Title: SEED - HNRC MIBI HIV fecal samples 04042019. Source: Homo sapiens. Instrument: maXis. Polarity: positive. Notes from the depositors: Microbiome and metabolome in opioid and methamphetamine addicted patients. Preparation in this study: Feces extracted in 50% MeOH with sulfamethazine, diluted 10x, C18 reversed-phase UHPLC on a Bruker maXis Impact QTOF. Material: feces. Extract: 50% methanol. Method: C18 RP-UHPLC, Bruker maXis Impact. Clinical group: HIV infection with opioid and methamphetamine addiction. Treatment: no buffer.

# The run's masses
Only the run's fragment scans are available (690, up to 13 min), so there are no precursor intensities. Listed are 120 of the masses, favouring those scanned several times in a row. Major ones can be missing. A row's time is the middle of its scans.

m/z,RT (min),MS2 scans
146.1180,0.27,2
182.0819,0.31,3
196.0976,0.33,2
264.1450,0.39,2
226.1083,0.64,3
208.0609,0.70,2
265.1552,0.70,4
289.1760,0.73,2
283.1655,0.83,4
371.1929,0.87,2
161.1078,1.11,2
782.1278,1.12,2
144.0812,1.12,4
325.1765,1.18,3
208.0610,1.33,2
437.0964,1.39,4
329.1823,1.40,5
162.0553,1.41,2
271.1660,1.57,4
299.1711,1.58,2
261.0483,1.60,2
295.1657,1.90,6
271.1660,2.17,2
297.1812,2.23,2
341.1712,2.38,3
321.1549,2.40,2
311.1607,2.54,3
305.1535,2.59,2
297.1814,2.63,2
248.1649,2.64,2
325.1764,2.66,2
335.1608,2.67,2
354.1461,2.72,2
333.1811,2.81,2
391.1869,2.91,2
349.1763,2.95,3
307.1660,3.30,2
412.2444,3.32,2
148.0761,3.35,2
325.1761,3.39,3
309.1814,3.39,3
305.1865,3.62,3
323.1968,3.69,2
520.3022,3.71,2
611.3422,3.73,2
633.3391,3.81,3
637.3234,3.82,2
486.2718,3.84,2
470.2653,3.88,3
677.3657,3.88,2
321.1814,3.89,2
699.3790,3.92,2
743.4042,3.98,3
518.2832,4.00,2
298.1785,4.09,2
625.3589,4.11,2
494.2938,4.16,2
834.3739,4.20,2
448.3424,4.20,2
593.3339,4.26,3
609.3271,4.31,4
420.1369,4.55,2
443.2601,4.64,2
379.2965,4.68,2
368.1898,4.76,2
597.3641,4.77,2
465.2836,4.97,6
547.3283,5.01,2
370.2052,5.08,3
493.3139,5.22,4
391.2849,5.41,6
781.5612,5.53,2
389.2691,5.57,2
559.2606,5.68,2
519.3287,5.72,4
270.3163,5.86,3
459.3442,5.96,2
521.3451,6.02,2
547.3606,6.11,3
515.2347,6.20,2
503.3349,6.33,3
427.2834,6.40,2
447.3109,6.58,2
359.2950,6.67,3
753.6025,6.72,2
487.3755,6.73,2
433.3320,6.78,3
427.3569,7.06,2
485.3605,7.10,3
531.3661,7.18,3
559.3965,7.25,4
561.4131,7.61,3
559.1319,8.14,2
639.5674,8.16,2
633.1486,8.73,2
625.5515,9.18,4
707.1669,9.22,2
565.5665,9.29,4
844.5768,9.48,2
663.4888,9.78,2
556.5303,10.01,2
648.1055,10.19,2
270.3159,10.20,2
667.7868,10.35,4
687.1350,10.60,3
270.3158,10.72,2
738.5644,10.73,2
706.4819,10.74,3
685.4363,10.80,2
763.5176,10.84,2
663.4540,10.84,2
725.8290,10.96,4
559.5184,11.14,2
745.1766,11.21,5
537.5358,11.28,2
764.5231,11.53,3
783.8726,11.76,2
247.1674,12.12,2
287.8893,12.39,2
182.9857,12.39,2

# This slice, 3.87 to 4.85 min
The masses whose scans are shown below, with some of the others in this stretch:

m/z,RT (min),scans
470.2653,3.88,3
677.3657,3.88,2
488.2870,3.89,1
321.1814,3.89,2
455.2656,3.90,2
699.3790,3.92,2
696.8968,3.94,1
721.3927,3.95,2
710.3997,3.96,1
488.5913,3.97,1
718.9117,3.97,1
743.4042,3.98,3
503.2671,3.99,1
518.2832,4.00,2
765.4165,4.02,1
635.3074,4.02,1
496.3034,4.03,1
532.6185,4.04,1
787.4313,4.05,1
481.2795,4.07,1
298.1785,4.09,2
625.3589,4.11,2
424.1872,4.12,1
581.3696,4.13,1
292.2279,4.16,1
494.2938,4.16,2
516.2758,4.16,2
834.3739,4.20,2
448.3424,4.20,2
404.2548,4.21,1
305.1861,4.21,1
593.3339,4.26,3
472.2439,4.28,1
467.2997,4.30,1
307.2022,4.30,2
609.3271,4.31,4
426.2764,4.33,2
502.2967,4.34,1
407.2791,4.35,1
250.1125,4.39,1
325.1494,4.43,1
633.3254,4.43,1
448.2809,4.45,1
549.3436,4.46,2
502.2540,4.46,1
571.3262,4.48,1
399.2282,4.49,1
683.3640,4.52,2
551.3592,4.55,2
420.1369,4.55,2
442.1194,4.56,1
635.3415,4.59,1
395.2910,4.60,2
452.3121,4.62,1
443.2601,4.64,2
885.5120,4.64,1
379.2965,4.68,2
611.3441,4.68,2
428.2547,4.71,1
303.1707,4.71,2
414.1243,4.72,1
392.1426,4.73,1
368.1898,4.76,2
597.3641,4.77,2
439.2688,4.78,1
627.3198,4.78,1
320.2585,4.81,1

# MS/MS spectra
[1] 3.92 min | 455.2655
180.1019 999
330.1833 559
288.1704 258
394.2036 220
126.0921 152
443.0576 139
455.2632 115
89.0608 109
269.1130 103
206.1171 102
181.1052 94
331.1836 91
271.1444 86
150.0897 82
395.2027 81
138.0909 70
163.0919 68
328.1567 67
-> Ion formula probably C25H35N4O4+.

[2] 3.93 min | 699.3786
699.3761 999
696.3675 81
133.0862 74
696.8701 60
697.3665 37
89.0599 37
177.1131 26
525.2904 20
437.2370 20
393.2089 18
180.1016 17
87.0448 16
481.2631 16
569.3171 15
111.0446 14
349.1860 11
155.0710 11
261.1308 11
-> By mass alone: 155.0710 C8H11O3+, 133.0862 C6H13O3+, 111.0446 C6H7O2+, 89.0599 C4H9O2+, 87.0448 C4H7O2+. Commonly read as 133.0862 (polyethylene glycol unit), 89.0599 (polyethylene glycol unit), though other structures fit. No confident formula. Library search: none.

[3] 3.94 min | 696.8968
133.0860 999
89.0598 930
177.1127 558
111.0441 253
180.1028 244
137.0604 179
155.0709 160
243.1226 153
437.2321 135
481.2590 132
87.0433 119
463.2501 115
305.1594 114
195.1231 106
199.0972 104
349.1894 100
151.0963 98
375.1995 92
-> By mass alone: 155.0709 C8H11O3+, 137.0604 C8H9O2+, 89.0598 C4H9O2+. Commonly read as 89.0598 (polyethylene glycol unit), though other structures fit. No confident formula. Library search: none.

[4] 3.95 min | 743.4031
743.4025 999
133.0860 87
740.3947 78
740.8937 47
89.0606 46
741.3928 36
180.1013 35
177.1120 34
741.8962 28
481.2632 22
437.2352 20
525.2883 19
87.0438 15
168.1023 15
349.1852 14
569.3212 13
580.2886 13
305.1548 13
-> By mass alone: 89.0606 C4H9O2+, 87.0438 C4H7O2+. Commonly read as 89.0606 (polyethylene glycol unit), though other structures fit. No confident formula. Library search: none.

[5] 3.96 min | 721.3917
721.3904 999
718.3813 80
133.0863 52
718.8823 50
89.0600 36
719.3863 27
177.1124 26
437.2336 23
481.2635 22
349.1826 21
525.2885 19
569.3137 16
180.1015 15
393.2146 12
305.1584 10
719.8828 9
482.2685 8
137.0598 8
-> By mass alone: 133.0863 C6H13O3+, 89.0600 C4H9O2+. Commonly read as 133.0863 (polyethylene glycol unit), 89.0600 (polyethylene glycol unit), though other structures fit. No confident formula. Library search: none.

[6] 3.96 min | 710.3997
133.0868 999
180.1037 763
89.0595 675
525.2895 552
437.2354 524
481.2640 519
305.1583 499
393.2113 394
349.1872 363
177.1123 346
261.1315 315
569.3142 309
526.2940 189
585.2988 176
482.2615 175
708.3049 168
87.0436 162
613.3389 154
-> By mass alone: 133.0868 C6H13O3+, 89.0595 C4H9O2+, 87.0436 C4H7O2+. Commonly read as 133.0868 (polyethylene glycol unit), 89.0595 (polyethylene glycol unit), though other structures fit. No confident formula. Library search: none.

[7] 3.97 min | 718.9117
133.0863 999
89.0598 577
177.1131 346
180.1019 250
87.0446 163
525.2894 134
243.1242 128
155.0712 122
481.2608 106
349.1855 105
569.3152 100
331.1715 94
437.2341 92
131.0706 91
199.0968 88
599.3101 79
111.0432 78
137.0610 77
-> By mass alone: 155.0712 C8H11O3+, 133.0863 C6H13O3+, 131.0706 C6H11O3+, 89.0598 C4H9O2+, 87.0446 C4H7O2+. Commonly read as 133.0863 (polyethylene glycol unit), 89.0598 (polyethylene glycol unit), though other structures fit. No confident formula. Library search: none.

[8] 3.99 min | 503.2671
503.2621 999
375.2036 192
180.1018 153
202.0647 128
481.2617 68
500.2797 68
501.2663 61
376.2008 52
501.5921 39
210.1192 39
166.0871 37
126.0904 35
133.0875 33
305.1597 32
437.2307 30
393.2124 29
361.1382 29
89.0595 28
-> By mass alone: 166.0871 C9H12NO2+, 89.0595 C4H9O2+. No confident formula. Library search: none.

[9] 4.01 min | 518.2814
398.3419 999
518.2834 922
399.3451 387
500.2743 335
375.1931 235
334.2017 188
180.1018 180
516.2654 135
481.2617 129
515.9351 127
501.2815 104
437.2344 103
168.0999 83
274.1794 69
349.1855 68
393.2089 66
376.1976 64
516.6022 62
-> No confident formula. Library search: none.

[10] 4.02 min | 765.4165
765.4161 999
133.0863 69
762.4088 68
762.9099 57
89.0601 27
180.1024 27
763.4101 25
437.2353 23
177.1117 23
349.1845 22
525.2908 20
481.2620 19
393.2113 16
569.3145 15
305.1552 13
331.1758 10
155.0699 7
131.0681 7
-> By mass alone: 133.0863 C6H13O3+, 89.0601 C4H9O2+. Commonly read as 133.0863 (polyethylene glycol unit), 89.0601 (polyethylene glycol unit), though other structures fit. No confident formula. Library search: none.

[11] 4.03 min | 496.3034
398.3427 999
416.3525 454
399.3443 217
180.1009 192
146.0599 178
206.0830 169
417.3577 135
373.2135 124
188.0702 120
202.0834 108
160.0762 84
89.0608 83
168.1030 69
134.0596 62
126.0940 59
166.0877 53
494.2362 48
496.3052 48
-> Ion formula C23H47NO8P+; adduct and structure open. This scan alone may not settle the call. Some main peaks are unassigned, so the spectrum may be mixed.

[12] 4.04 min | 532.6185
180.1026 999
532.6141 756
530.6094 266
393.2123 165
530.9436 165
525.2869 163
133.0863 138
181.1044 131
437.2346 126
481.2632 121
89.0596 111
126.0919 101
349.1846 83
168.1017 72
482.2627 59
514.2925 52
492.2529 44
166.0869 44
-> By mass alone: 133.0863 C6H13O3+, 126.0919 C7H12NO+, 89.0596 C4H9O2+. No confident formula. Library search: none.

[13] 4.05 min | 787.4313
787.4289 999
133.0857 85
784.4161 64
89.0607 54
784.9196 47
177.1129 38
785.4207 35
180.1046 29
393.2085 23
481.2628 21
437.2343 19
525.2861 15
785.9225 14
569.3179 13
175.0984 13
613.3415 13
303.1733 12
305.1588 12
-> No confident formula. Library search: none.

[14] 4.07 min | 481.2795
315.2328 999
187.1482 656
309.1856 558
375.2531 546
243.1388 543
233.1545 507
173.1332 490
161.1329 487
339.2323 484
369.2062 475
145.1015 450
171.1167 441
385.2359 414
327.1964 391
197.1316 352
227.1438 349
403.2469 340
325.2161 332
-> Fragment formulas: 375.2531 C23H35O4+, 315.2328 C21H31O2+, 243.1388 C16H19O2+, 187.1482 C14H19+. Ion formula probably C26H41O8+.

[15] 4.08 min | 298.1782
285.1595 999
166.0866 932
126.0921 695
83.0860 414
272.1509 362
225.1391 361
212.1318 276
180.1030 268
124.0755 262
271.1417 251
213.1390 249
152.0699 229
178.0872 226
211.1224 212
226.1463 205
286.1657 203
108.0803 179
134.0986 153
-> By mass alone: 126.0921 C7H12NO+, 108.0803 C7H10N+, 83.0860 C6H11+. No confident formula. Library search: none.

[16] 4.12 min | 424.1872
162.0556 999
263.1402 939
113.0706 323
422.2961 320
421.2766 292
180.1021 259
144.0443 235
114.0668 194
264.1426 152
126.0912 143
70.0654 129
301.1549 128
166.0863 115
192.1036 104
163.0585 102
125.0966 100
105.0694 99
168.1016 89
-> Peaks explained: 263.1402 C14H19N2O3+, 180.1021 C10H14NO2+, 162.0556 C9H8NO2+, 113.0706 C5H9N2O+. Ion formula probably C23H26N3O5+.

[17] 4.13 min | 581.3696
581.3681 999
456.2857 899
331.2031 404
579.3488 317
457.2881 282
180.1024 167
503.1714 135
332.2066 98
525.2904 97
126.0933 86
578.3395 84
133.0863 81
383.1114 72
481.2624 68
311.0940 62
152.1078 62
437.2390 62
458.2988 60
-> By mass alone: 152.1078 C9H14NO+, 133.0863 C6H13O3+. No confident formula. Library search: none.

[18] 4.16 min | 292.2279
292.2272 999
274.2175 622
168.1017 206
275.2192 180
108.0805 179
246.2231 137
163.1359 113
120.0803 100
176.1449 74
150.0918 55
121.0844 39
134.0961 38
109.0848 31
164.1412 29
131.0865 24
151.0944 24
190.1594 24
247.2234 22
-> Assigned ions: 274.2175 C18H28NO+, 168.1017 C9H14NO2+, 108.0805 C7H10N+. Likely formula C18H29NO2 ([M+H]+, ion C18H30NO2+).

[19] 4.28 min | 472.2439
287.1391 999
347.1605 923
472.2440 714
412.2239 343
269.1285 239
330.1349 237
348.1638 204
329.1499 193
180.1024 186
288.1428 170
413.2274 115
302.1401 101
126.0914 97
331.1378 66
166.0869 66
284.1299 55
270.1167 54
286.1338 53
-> Assigned product ions: 412.2239 C23H30N3O4+, 347.1605 C18H23N2O5+, 287.1391 C16H19N2O3+, 269.1285 C16H17N2O2+. Likely formula C25H33N3O6 ([M+H]+, ion C25H34N3O6+).

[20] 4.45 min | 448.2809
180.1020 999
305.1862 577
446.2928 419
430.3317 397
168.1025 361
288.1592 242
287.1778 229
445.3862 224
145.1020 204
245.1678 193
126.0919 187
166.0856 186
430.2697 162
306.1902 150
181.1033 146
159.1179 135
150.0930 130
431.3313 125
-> Losses from the precursor: H2O to 430.2697. Fragment formulas: 305.1862 C17H25N2O3+, 288.1592 C17H22NO3+, 180.1020 C10H14NO2+, 168.1025 C9H14NO2+, 145.1020 C11H13+, 126.0919 C7H12NO+. Ion formula probably C24H38N3O5+.

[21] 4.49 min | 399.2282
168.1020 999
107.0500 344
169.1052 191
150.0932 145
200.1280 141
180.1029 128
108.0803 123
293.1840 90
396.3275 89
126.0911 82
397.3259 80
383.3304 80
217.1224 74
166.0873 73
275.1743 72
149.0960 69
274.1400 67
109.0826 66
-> Likely formula C23H30N2O4 ([M+H]+, ion C23H31N2O4+).

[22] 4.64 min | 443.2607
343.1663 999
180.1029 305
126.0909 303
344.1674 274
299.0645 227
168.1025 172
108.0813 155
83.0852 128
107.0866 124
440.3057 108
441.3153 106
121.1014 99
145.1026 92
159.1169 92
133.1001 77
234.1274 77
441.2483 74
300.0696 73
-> By mass alone: 159.1169 C12H15+, 121.1014 C9H13+, 108.0813 C7H10N+, 83.0852 C6H11+. No confident formula. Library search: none.

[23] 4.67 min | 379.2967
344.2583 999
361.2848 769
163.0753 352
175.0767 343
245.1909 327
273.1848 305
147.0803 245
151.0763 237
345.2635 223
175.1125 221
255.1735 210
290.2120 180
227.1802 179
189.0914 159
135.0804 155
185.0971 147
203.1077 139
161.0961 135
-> Fragments: 361.2848 C22H37N2O2+, 344.2583 C22H34NO2+, 245.1909 C17H25O+, 175.0767 C11H11O2+, 163.0753 C10H11O2+, 147.0803 C10H11O+. Ion formula probably C22H39N2O3+.

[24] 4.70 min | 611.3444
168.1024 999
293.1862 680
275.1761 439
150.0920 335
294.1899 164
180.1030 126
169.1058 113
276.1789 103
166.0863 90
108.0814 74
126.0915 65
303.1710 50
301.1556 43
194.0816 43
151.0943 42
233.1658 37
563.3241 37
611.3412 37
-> Assigned product ions: 293.1862 C16H25N2O3+, 275.1761 C16H23N2O2+, 168.1024 C9H14NO2+, 150.0920 C9H12NO+. Likely formula C33H46N4O7 ([M+H]+, ion C33H47N4O7+).

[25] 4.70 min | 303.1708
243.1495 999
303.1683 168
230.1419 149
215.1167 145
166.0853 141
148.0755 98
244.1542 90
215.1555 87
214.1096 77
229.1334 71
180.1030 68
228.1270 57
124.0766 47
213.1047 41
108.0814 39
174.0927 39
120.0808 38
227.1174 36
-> Assigned product ions: 243.1495 C15H19N2O+, 215.1555 C14H19N2+, 148.0755 C9H10NO+. Ion formula C17H23N2O3+; adduct and structure open.

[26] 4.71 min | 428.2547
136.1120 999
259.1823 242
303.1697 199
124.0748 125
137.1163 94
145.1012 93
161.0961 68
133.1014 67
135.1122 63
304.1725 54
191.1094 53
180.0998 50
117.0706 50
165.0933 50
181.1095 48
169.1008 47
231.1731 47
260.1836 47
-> By mass alone: 145.1012 C11H13+, 136.1120 C9H14N+, 133.1014 C10H13+. No confident formula. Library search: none.

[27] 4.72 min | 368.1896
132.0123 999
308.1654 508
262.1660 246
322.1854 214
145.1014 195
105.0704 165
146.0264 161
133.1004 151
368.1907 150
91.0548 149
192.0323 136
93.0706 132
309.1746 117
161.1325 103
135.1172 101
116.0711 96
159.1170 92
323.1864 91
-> Losses from the precursor: CH2O2 to 322.1854. Fragments: 322.1854 C18H28NO2S+, 145.1014 C11H13+, 132.0123 C4H6NO2S+, 105.0704 C8H9+. Likely formula C19H29NO4S ([M+H]+, ion C19H30NO4S+).

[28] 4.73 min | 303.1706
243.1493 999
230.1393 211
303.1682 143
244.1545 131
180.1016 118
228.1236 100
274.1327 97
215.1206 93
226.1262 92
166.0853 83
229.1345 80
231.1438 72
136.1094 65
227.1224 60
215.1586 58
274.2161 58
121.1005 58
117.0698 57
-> Losses from the precursor: C2H4O2 to 243.1493. Likely formula C17H22N2O3 ([M+H]+, ion C17H23N2O3+). This scan alone may not settle the call.
Chance of each structure for C17H22N2O3 [M+H]+: CCC1=C(C)C(=O)NC1=Cc1[nH]c(C)c(CCC(=O)O)c1C: 13% | C=CC1=C(C)C(Cc2[nH]cc(CCC(=O)OC)c2C)NC1=O: 4% | CCC1=C(C)C(=O)NC1=Cc1[nH]c(C)c(CC(=O)OC)c1C: 3% | CC=C1C(=Cc2[nH]cc(CCC(=O)OC)c2C)NC(=O)C1C: 3% | none of these: 77%

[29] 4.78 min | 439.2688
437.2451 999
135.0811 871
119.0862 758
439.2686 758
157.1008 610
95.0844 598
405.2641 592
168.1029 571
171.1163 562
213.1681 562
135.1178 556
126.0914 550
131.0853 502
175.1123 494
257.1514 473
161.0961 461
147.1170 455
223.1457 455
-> Ion formula probably C24H39O7+.

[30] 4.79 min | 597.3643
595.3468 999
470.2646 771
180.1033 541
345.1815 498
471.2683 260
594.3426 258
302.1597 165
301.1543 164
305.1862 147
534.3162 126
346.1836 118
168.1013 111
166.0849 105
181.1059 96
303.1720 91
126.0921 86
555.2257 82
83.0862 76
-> Assigned ions: 470.2646 C26H36N3O5+, 345.1815 C19H25N2O4+, 302.1597 C14H24NO6+, 301.1543 C17H21N2O3+. Ion formula C33H49N4O6+; adduct and structure open.

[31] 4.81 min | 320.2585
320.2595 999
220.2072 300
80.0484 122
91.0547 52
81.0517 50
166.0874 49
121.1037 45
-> Assigned product ions: 220.2072 C15H26N+, 91.0547 C7H7+. Ion formula C20H34NO2+; adduct and structure open.

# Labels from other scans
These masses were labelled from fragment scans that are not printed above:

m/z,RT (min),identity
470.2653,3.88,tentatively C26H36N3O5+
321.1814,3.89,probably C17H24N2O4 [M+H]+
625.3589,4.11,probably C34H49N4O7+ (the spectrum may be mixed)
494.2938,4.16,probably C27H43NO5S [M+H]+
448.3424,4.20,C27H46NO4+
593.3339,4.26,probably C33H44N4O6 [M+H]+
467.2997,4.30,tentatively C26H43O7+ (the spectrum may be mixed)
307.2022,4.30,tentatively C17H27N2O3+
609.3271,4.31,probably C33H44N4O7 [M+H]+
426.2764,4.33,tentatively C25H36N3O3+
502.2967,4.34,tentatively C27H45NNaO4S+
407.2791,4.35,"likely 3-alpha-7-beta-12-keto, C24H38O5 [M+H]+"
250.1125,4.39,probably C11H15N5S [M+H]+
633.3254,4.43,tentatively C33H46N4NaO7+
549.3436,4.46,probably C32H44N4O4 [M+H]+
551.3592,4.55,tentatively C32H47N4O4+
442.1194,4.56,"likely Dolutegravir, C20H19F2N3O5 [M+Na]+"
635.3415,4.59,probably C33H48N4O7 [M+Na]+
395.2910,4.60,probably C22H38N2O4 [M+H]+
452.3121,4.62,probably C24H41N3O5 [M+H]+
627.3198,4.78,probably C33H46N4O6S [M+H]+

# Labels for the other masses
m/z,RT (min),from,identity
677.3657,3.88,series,"likely a PEG-type polymer or detergent, one of a series with steps of C2H4O"
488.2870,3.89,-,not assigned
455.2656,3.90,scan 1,tentatively C25H35N4O4+
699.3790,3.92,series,"likely a PEG-type polymer or detergent, one of a series with steps of C2H4O"
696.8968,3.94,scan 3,not assigned
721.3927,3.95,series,"likely a PEG-type polymer or detergent, one of a series with steps of C2H4O"
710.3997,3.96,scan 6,not assigned
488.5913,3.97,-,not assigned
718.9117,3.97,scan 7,not assigned
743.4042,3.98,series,"likely a PEG-type polymer or detergent, one of a series with steps of C2H4O"
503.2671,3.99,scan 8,not assigned
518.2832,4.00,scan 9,not assigned
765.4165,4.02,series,"likely a PEG-type polymer or detergent, one of a series with steps of C2H4O"
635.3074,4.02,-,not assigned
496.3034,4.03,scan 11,probably C23H47NO8P+ (the spectrum may be mixed)
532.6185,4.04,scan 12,not assigned
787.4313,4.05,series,"likely a PEG-type polymer or detergent, one of a series with steps of C2H4O"
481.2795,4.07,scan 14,tentatively C26H41O8+
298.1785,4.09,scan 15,not assigned
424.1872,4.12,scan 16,tentatively C23H26N3O5+
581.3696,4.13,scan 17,not assigned
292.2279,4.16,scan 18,probably C18H29NO2 [M+H]+
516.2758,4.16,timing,probably [M+Na]+ of the molecule that gives 494.2938 (C27H43NO5S)
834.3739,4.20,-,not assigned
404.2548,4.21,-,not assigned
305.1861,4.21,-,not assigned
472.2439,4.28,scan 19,probably C25H33N3O6 [M+H]+
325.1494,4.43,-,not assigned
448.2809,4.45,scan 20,tentatively C24H38N3O5+
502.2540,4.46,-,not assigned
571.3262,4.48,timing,probably [M+Na]+ of the molecule that gives 549.3436 (C32H44N4O4)
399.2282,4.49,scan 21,probably C23H30N2O4 [M+H]+
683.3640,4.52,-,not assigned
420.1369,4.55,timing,probably [M+H]+ of the molecule that gives 442.1194 (likely Dolutegravir)
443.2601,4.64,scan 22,not assigned
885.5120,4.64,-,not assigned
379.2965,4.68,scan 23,tentatively C22H39N2O3+
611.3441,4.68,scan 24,probably C33H46N4O7 [M+H]+
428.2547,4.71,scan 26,not assigned
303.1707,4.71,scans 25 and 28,probably C17H22N2O3 [M+H]+
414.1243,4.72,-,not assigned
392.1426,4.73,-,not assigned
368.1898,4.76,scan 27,probably C19H29NO4S [M+H]+
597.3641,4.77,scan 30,probably C33H49N4O6+
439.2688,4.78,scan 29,tentatively C24H39O7+
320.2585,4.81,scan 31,C20H34NO2+

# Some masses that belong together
- At 4.16 min, 2 masses probably come from one molecule, C27H43NO5S: 494.2938 [M+H]+ and 516.2758 [M+Na]+.
- At 4.46 min, 2 masses probably come from one molecule, C32H44N4O4: 549.3436 [M+H]+ and 571.3262 [M+Na]+.
- At 4.56 min, 2 masses probably come from one molecule, likely Dolutegravir (C20H19F2N3O5): 442.1194 [M+Na]+ and 420.1369 [M+H]+.